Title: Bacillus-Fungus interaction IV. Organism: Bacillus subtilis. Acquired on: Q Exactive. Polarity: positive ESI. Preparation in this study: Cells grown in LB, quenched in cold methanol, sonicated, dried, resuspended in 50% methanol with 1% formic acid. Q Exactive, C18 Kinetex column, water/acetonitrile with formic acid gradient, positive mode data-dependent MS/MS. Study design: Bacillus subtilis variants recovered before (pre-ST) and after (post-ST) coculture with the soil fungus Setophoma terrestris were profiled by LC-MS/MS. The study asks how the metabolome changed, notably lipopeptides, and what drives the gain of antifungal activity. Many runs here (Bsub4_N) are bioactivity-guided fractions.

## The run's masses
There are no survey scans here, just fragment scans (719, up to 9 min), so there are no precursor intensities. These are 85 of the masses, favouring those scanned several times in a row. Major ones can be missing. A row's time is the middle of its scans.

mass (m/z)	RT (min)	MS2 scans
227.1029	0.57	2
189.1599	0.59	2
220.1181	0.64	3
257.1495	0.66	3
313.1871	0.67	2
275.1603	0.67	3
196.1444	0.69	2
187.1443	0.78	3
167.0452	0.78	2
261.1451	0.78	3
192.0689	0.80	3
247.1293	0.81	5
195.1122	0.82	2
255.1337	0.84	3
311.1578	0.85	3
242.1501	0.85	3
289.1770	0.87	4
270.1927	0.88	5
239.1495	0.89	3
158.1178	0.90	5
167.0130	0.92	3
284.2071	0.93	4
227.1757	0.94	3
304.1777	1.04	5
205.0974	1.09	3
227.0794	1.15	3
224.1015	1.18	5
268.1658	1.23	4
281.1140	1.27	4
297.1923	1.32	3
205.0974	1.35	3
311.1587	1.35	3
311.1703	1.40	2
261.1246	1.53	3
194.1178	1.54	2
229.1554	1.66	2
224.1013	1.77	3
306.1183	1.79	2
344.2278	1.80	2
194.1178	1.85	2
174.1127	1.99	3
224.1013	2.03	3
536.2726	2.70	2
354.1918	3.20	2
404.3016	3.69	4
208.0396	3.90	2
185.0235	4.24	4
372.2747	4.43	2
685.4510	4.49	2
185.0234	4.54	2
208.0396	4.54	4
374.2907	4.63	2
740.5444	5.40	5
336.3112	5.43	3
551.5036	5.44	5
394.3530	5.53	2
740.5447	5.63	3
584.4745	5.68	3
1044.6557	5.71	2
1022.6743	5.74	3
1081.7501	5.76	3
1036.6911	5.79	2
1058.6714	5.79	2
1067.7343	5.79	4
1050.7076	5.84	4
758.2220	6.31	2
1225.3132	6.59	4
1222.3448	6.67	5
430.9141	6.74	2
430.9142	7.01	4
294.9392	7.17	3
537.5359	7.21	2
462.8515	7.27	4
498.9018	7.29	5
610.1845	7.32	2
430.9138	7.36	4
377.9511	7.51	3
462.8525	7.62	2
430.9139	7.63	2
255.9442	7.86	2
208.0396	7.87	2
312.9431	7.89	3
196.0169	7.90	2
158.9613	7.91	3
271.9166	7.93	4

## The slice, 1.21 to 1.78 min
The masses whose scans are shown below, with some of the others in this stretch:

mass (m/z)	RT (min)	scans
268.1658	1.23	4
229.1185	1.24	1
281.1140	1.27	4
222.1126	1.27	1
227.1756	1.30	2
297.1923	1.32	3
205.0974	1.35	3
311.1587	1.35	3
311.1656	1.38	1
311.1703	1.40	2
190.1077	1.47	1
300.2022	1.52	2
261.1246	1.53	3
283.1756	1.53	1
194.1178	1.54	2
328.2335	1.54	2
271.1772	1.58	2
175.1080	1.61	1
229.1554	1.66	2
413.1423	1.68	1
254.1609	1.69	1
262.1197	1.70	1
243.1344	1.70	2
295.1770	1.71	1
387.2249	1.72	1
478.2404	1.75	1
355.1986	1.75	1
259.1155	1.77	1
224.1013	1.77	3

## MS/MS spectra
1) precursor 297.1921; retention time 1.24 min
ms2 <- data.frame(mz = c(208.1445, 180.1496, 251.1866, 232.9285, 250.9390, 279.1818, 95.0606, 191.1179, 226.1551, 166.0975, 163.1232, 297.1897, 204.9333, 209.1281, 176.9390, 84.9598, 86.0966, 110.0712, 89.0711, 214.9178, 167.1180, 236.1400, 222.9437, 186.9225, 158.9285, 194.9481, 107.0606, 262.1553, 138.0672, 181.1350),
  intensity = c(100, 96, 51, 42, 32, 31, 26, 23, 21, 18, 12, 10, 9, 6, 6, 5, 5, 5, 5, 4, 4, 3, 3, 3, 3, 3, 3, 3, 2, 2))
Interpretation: C14H25N4O3+; most likely C14H24N4O3 as [M+H]+. No structure assigned. Class: Carboxylic acids and derivatives.
Peak formulas, by exact mass: 86.0966: C5H12N+; 89.0711: C3H9N2O+; 95.0606: C5H7N2+; 110.0712: C5H8N3+ loss of C9H17NO3; 163.1232: C10H15N2+ loss of C4H10N2O3; 166.0975: C8H12N3O+ loss of C6H13NO2; 167.1180: C9H15N2O+ loss of C5H10N2O2; 180.1496: C10H18N3+ loss of C4H7NO3; 191.1179: C11H15N2O+ loss of C3H10N2O2; 208.1445: C11H18N3O+ loss of C3H7NO2; 209.1281: C11H17N2O2+ loss of C3H8N2O; 226.1551: C11H20N3O2+ loss of C3H5NO; 251.1866: C13H23N4O+ loss of CH2O2; 279.1818: C14H23N4O2+ loss of H2O; 297.1897: precursor

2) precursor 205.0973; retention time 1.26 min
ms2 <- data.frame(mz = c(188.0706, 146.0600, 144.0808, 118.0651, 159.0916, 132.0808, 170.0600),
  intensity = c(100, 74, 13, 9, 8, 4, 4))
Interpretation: Tryptophan, C11H12N2O2, [M+H]+, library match (level 2). SMILES NC(Cc1c[nH]c2ccccc12)C(=O)O Alternative with the same formula: O=C(O)CNCc1c[nH]c2ccccc12. Compound class: Organoheterocyclic compounds > Indoles and derivatives.
Peak formulas, by exact mass: 118.0651: C8H8N+ loss of C3H5NO2; 132.0808: C9H10N+ loss of C2H3NO2; 144.0808: C10H10N+ loss of CH3NO2; 146.0600: C9H8NO+ loss of C2H5NO; 159.0916: C10H11N2+ loss of CH2O2; 170.0600: C11H8NO+ loss of H2O + NH3; 188.0706: C11H10NO2+ loss of NH3

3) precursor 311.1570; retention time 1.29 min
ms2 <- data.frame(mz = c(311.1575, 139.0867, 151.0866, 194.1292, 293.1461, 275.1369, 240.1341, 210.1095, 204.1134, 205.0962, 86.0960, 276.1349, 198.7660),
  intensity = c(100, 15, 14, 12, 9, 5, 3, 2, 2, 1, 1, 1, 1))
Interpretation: C13H24N2NaO5+; most likely C13H24N2O5 as [M+Na]+. No structure assigned. This ion alone may not settle the call.
Peak formulas, by exact mass: 86.0960: C5H12N+; 139.0867: C7H11N2O+ loss of C6H13NaO4; 151.0866: C8H11N2O+; 210.1095: C9H17NNaO3+ loss of C4H7NO2; 293.1461: C13H22N2NaO4+ loss of H2O; 311.1575: precursor

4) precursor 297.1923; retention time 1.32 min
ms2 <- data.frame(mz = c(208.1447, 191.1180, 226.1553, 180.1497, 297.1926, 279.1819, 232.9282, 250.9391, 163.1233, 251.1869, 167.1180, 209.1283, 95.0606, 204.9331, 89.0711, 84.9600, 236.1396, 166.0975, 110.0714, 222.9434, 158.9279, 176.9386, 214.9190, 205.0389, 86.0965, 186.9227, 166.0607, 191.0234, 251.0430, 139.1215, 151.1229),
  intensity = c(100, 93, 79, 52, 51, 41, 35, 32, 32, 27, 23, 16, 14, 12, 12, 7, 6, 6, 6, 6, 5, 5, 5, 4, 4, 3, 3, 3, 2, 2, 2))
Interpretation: C14H25N4O3+; most likely C14H24N4O3 as [M+H]+. No structure assigned. Class: Carboxylic acids and derivatives.
Peak formulas, by exact mass: 89.0711: C3H9N2O+; 95.0606: C5H7N2+; 110.0714: C5H8N3+ loss of C9H17NO3; 163.1233: C10H15N2+ loss of C4H10N2O3; 166.0975: C8H12N3O+ loss of C6H13NO2; 167.1180: C9H15N2O+ loss of C5H10N2O2; 180.1497: C10H18N3+ loss of C4H7NO3; 191.1180: C11H15N2O+ loss of C3H10N2O2; 208.1447: C11H18N3O+ loss of C3H7NO2; 209.1283: C11H17N2O2+ loss of C3H8N2O; 226.1553: C11H20N3O2+ loss of C3H5NO; 236.1396: C12H18N3O2+ loss of C2H7NO; 251.1869: C13H23N4O+ loss of CH2O2; 279.1819: C14H23N4O2+ loss of H2O; 297.1926: precursor

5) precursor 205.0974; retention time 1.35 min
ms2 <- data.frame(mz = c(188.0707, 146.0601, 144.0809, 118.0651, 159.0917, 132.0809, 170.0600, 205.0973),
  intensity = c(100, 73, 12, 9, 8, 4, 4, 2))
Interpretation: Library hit: Tryptophan; C11H12N2O2; [M+H]+; NC(Cc1c[nH]c2ccccc12)C(=O)O. Could also be O=C(O)CNCc1c[nH]c2ccccc12.
Peak formulas, by exact mass: 118.0651: C8H8N+ loss of C3H5NO2; 132.0809: C9H10N+ loss of C2H3NO2; 144.0809: C10H10N+ loss of CH3NO2; 146.0601: C9H8NO+ loss of C2H5NO; 159.0917: C10H11N2+ loss of CH2O2; 170.0600: C11H8NO+ loss of H2O + NH3; 188.0707: C11H10NO2+ loss of NH3; 205.0973: precursor

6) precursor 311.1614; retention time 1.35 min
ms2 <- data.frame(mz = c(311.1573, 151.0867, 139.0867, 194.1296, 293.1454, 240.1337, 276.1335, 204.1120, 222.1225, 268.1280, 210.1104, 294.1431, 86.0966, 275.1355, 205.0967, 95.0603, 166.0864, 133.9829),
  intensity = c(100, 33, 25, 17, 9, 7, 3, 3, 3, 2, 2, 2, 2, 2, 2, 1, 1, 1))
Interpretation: By mass alone: 151.0867 C8H11N2O+, 139.0867 C7H11N2O+, 86.0966 C5H12N+. Ranked ion formulas (unconfirmed): C16H19N6O+ 0.17.

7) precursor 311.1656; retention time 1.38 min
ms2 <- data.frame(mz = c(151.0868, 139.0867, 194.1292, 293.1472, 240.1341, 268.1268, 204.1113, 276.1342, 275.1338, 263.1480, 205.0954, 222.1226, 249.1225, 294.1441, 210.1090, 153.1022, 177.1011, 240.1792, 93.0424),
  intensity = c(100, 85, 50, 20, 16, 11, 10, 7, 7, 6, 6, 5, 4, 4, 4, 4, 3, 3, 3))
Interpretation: Not annotated.

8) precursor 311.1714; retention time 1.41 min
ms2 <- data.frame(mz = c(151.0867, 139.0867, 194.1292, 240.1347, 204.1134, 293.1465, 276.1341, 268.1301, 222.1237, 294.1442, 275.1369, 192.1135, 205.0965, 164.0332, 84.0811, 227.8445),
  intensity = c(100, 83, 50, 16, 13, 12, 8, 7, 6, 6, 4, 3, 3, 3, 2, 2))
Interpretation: Ion formula probably C14H23N4O4+. This ion alone may not settle the call.
Peak formulas, by exact mass: 139.0867: C7H11N2O+ loss of C7H12N2O3; 151.0867: C8H11N2O+ loss of C6H12N2O3; 194.1292: C10H16N3O+ loss of C4H7NO3; 204.1134: C11H14N3O+ loss of C3H9NO3; 222.1237: C11H16N3O2+ loss of C3H7NO2; 240.1347: C11H18N3O3+ loss of C3H5NO; 268.1301: C12H18N3O4+ loss of C2H5N; 276.1341: C14H18N3O3+ loss of H2O + NH3; 294.1442: C14H20N3O4+ loss of NH3

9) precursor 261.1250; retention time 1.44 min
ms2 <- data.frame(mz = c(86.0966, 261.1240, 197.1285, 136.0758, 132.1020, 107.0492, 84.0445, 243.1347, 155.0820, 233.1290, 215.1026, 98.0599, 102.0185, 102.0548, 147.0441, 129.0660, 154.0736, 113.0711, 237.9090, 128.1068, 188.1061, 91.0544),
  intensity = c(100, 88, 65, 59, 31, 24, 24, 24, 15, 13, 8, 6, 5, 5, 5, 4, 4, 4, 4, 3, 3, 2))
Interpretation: Likely cyclo(tyrosyl-prolyl), O=C1NC(Cc2ccc(O)cc2)C(=O)N2CCCC12 or a close isomer (C14H16N2O3, [M+H]+).
Peak formulas, by exact mass: 84.0445: C4H6NO+ loss of C10H11NO2; 86.0966: C5H12N+ loss of C9H5NO3; 98.0599: C5H8NO+ loss of C9H9NO2; 102.0185: C3H4NO3+ loss of C11H13N; 102.0548: C4H8NO2+ loss of C10H9NO; 107.0492: C7H7O+ loss of C7H10N2O2; 129.0660: C5H9N2O2+ loss of C9H8O; 136.0758: C8H10NO+ loss of C6H7NO2; 147.0441: C9H7O2+ loss of C5H10N2O; 155.0820: C7H11N2O2+ loss of C7H6O; 233.1290: C13H17N2O2+ loss of CO; 261.1240: precursor

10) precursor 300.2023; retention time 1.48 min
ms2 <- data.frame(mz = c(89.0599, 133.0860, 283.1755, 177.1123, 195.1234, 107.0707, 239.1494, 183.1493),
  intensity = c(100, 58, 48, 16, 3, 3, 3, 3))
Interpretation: Best structure, with high confidence: Hexaethylene glycol, OCCOCCOCCOCCOCCOCCO (C12H26O7, [M+NH4]+). Class: Organooxygen compounds.
Chance of each structure for C12H26O7 [M+NH4]+: Hexaethylene glycol, OCCOCCOCCOCCOCCOCCO 0.95; not listed 0.05
Peak formulas, by exact mass: 89.0599: C4H9O2+ (piece *CCOCCO); 133.0860: C6H13O3+ (piece *CCOCCOCCO); 283.1755: C12H27O7+ loss of NH3

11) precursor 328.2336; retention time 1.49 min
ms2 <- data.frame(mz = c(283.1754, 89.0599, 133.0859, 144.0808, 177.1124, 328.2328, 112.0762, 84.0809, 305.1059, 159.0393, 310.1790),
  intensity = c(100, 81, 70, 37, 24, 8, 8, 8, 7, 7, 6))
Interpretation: Ion formula probably C14H34NO7+. Class: Organooxygen compounds.
Peak formulas, by exact mass: 89.0599: C4H9O2+; 133.0859: C6H13O3+; 177.1124: C8H17O4+; 283.1754: C12H27O7+ loss of C2H7N; 328.2328: precursor

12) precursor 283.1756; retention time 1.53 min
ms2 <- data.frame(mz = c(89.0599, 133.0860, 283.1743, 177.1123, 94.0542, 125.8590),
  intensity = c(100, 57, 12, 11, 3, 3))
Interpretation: Appears at about the same time as scan 10, and together they fit one molecule, C12H26O7, as [M+NH4]+ there and [M+H]+ here. Best structure, with high confidence: Hexaethylene glycol, OCCOCCOCCOCCOCCOCCO (C12H26O7, [M+H]+). Class: Organooxygen compounds.
Chance of each structure for C12H26O7 [M+H]+: Hexaethylene glycol, OCCOCCOCCOCCOCCOCCO 0.94; not listed 0.06
Peak formulas, by exact mass: 89.0599: C4H9O2+ (piece *CCOCCO); 133.0860: C6H13O3+ (piece *CCOCCOCCO); 177.1123: C8H17O4+ (piece *CCOCCOCCOCCO); 283.1743: precursor

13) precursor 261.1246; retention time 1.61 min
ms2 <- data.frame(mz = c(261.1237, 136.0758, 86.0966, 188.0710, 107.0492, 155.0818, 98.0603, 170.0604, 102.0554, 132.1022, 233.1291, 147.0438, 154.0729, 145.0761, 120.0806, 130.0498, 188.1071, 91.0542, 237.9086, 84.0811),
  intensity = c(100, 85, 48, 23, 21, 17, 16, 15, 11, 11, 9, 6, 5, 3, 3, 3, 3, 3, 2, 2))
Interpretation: [M+H]+ of C14H16N2O3; a weak lead is cyclo(tyrosyl-prolyl), O=C1NC(Cc2ccc(O)cc2)C(=O)N2CCCC12 or something close to it. Class: Carboxylic acids and derivatives.
Peak formulas, by exact mass: 86.0966: C5H12N+ loss of C9H5NO3; 98.0603: C5H8NO+ loss of C9H9NO2; 102.0554: C4H8NO2+ loss of C10H9NO; 107.0492: C7H7O+ loss of C7H10N2O2; 136.0758: C8H10NO+ loss of C6H7NO2; 147.0438: C9H7O2+ loss of C5H10N2O; 155.0818: C7H11N2O2+ loss of C7H6O; 170.0604: C11H8NO+ loss of C3H9NO2; 188.0710: C11H10NO2+ loss of C3H7NO; 233.1291: C13H17N2O2+ loss of CO; 261.1237: precursor

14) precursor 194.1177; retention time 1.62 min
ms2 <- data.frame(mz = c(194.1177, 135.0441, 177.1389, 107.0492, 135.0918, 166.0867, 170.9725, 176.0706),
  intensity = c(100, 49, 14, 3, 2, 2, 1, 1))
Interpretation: The ion is C11H16NO2+.
Peak formulas, by exact mass: 107.0492: C7H7O+ loss of C4H9NO; 135.0441: C8H7O2+ loss of C3H9N; 194.1177: precursor

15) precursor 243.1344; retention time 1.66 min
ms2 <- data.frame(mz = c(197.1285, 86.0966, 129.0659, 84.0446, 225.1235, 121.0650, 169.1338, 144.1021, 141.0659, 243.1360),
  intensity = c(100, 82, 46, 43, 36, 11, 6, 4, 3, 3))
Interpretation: C11H19N2O4+; most likely C11H18N2O4 as [M+H]+. No structure assigned. Class: Carboxylic acids and derivatives.
Chance of each structure for C11H18N2O4 [M+H]+: 3-(5-butan-2-yl-3,6-dioxopiperazin-2-yl)propanoic acid, CCC(C)C1NC(=O)C(CCC(=O)O)NC1=O 0.07; PyroglutamylIsoleucine, CCC(C)C(NC(=O)C1CCC(=O)N1)C(=O)O 0.06; Pyroglutamylleucine, CC(C)CC(NC(=O)C1CCC(=O)N1)C(=O)O 0.05; not listed 0.82
Peak formulas, by exact mass: 84.0446: C4H6NO+ loss of C7H13NO3; 86.0966: C5H12N+ loss of C6H7NO4; 121.0650: C8H9O+ loss of C3H10N2O3; 129.0659: C5H9N2O2+ loss of C6H10O2; 169.1338: C9H17N2O+ loss of C2H2O3; 197.1285: C10H17N2O2+ loss of CH2O2; 225.1235: C11H17N2O3+ loss of H2O; 243.1360: precursor

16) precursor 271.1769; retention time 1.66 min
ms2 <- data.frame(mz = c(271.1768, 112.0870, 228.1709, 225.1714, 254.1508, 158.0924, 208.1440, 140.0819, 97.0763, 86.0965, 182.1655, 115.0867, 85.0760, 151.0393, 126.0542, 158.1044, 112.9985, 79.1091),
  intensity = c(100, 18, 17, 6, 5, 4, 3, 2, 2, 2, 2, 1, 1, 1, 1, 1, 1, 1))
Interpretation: C12H23N4O3+; most likely C12H22N4O3 as [M+H]+. No structure assigned. Class: Carboxylic acids and derivatives.
Peak formulas, by exact mass: 85.0760: C4H9N2+ loss of C8H14N2O3; 86.0965: C5H12N+ loss of C7H11N3O3; 97.0763: C5H9N2+ loss of C7H14N2O3; 112.0870: C5H10N3+ loss of C7H13NO3; 112.9985: C3HN2O3+ loss of C9H22N2; 115.0867: C5H11N2O+ loss of C7H12N2O2; 126.0542: C6H8NO2+ loss of C6H15N3O; 140.0819: C6H10N3O+ loss of C6H13NO2; 158.0924: C6H12N3O2+ loss of C6H11NO; 182.1655: C10H20N3+ loss of C2H3NO3; 208.1440: C11H18N3O+ loss of CH5NO2; 225.1714: C11H21N4O+ loss of CH2O2; 228.1709: C11H22N3O2+ loss of HNCO; 254.1508: C12H20N3O3+ loss of NH3; 271.1768: precursor

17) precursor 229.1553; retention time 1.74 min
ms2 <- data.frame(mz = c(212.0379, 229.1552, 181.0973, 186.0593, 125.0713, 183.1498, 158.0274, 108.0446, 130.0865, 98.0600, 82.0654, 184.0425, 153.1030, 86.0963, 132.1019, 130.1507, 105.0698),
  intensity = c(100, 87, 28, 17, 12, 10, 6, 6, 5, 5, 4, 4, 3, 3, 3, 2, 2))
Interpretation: C11H21N2O3+; most likely C11H20N2O3 as [M+H]+. No structure assigned.

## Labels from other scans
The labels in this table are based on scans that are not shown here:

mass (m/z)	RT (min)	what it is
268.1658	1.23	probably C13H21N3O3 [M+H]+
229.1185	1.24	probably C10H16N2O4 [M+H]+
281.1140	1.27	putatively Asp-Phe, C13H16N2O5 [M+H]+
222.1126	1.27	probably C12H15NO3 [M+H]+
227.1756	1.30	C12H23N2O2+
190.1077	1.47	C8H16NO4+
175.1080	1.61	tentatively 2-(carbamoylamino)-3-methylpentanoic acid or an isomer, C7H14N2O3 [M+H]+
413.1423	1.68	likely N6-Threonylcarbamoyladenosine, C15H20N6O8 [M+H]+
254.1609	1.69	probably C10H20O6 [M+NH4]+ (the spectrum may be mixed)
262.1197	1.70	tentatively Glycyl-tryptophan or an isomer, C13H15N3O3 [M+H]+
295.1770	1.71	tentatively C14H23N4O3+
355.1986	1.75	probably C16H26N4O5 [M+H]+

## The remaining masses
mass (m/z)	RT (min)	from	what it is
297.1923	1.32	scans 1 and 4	probably C14H24N4O3 [M+H]+
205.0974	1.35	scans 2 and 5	putatively Tryptophan or an isomer, C11H12N2O2 [M+H]+
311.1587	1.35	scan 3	probably C13H24N2O5 [M+Na]+
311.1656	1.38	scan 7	unlabelled
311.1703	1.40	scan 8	tentatively C14H23N4O4+
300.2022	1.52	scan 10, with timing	probably [M+NH4]+ of the molecule that gives 283.1756 (Hexaethylene glycol), usually a lab contaminant
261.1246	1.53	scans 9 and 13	likely cyclo(tyrosyl-prolyl) or an isomer, C14H16N2O3 [M+H]+
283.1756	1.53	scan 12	Hexaethylene glycol, C12H26O7 [M+H]+, usually a lab contaminant
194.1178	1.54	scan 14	C11H16NO2+
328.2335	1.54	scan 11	tentatively C14H34NO7+
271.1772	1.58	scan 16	probably C12H22N4O3 [M+H]+
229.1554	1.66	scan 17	probably C11H20N2O3 [M+H]+
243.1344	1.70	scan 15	probably C11H18N2O4 [M+H]+
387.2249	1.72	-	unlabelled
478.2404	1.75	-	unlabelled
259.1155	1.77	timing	probably [M+Na]+ of the molecule that gives 254.1609 (C10H20O6)
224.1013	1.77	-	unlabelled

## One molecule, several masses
- At 1.53 min, 2 masses probably come from one molecule, Hexaethylene glycol (C12H26O7), usually a lab contaminant: 283.1756 [M+H]+ and 300.2022 [M+NH4]+.
- At 1.69 min, 2 masses probably come from one molecule, C10H20O6: 254.1609 [M+NH4]+ and 259.1155 [M+Na]+.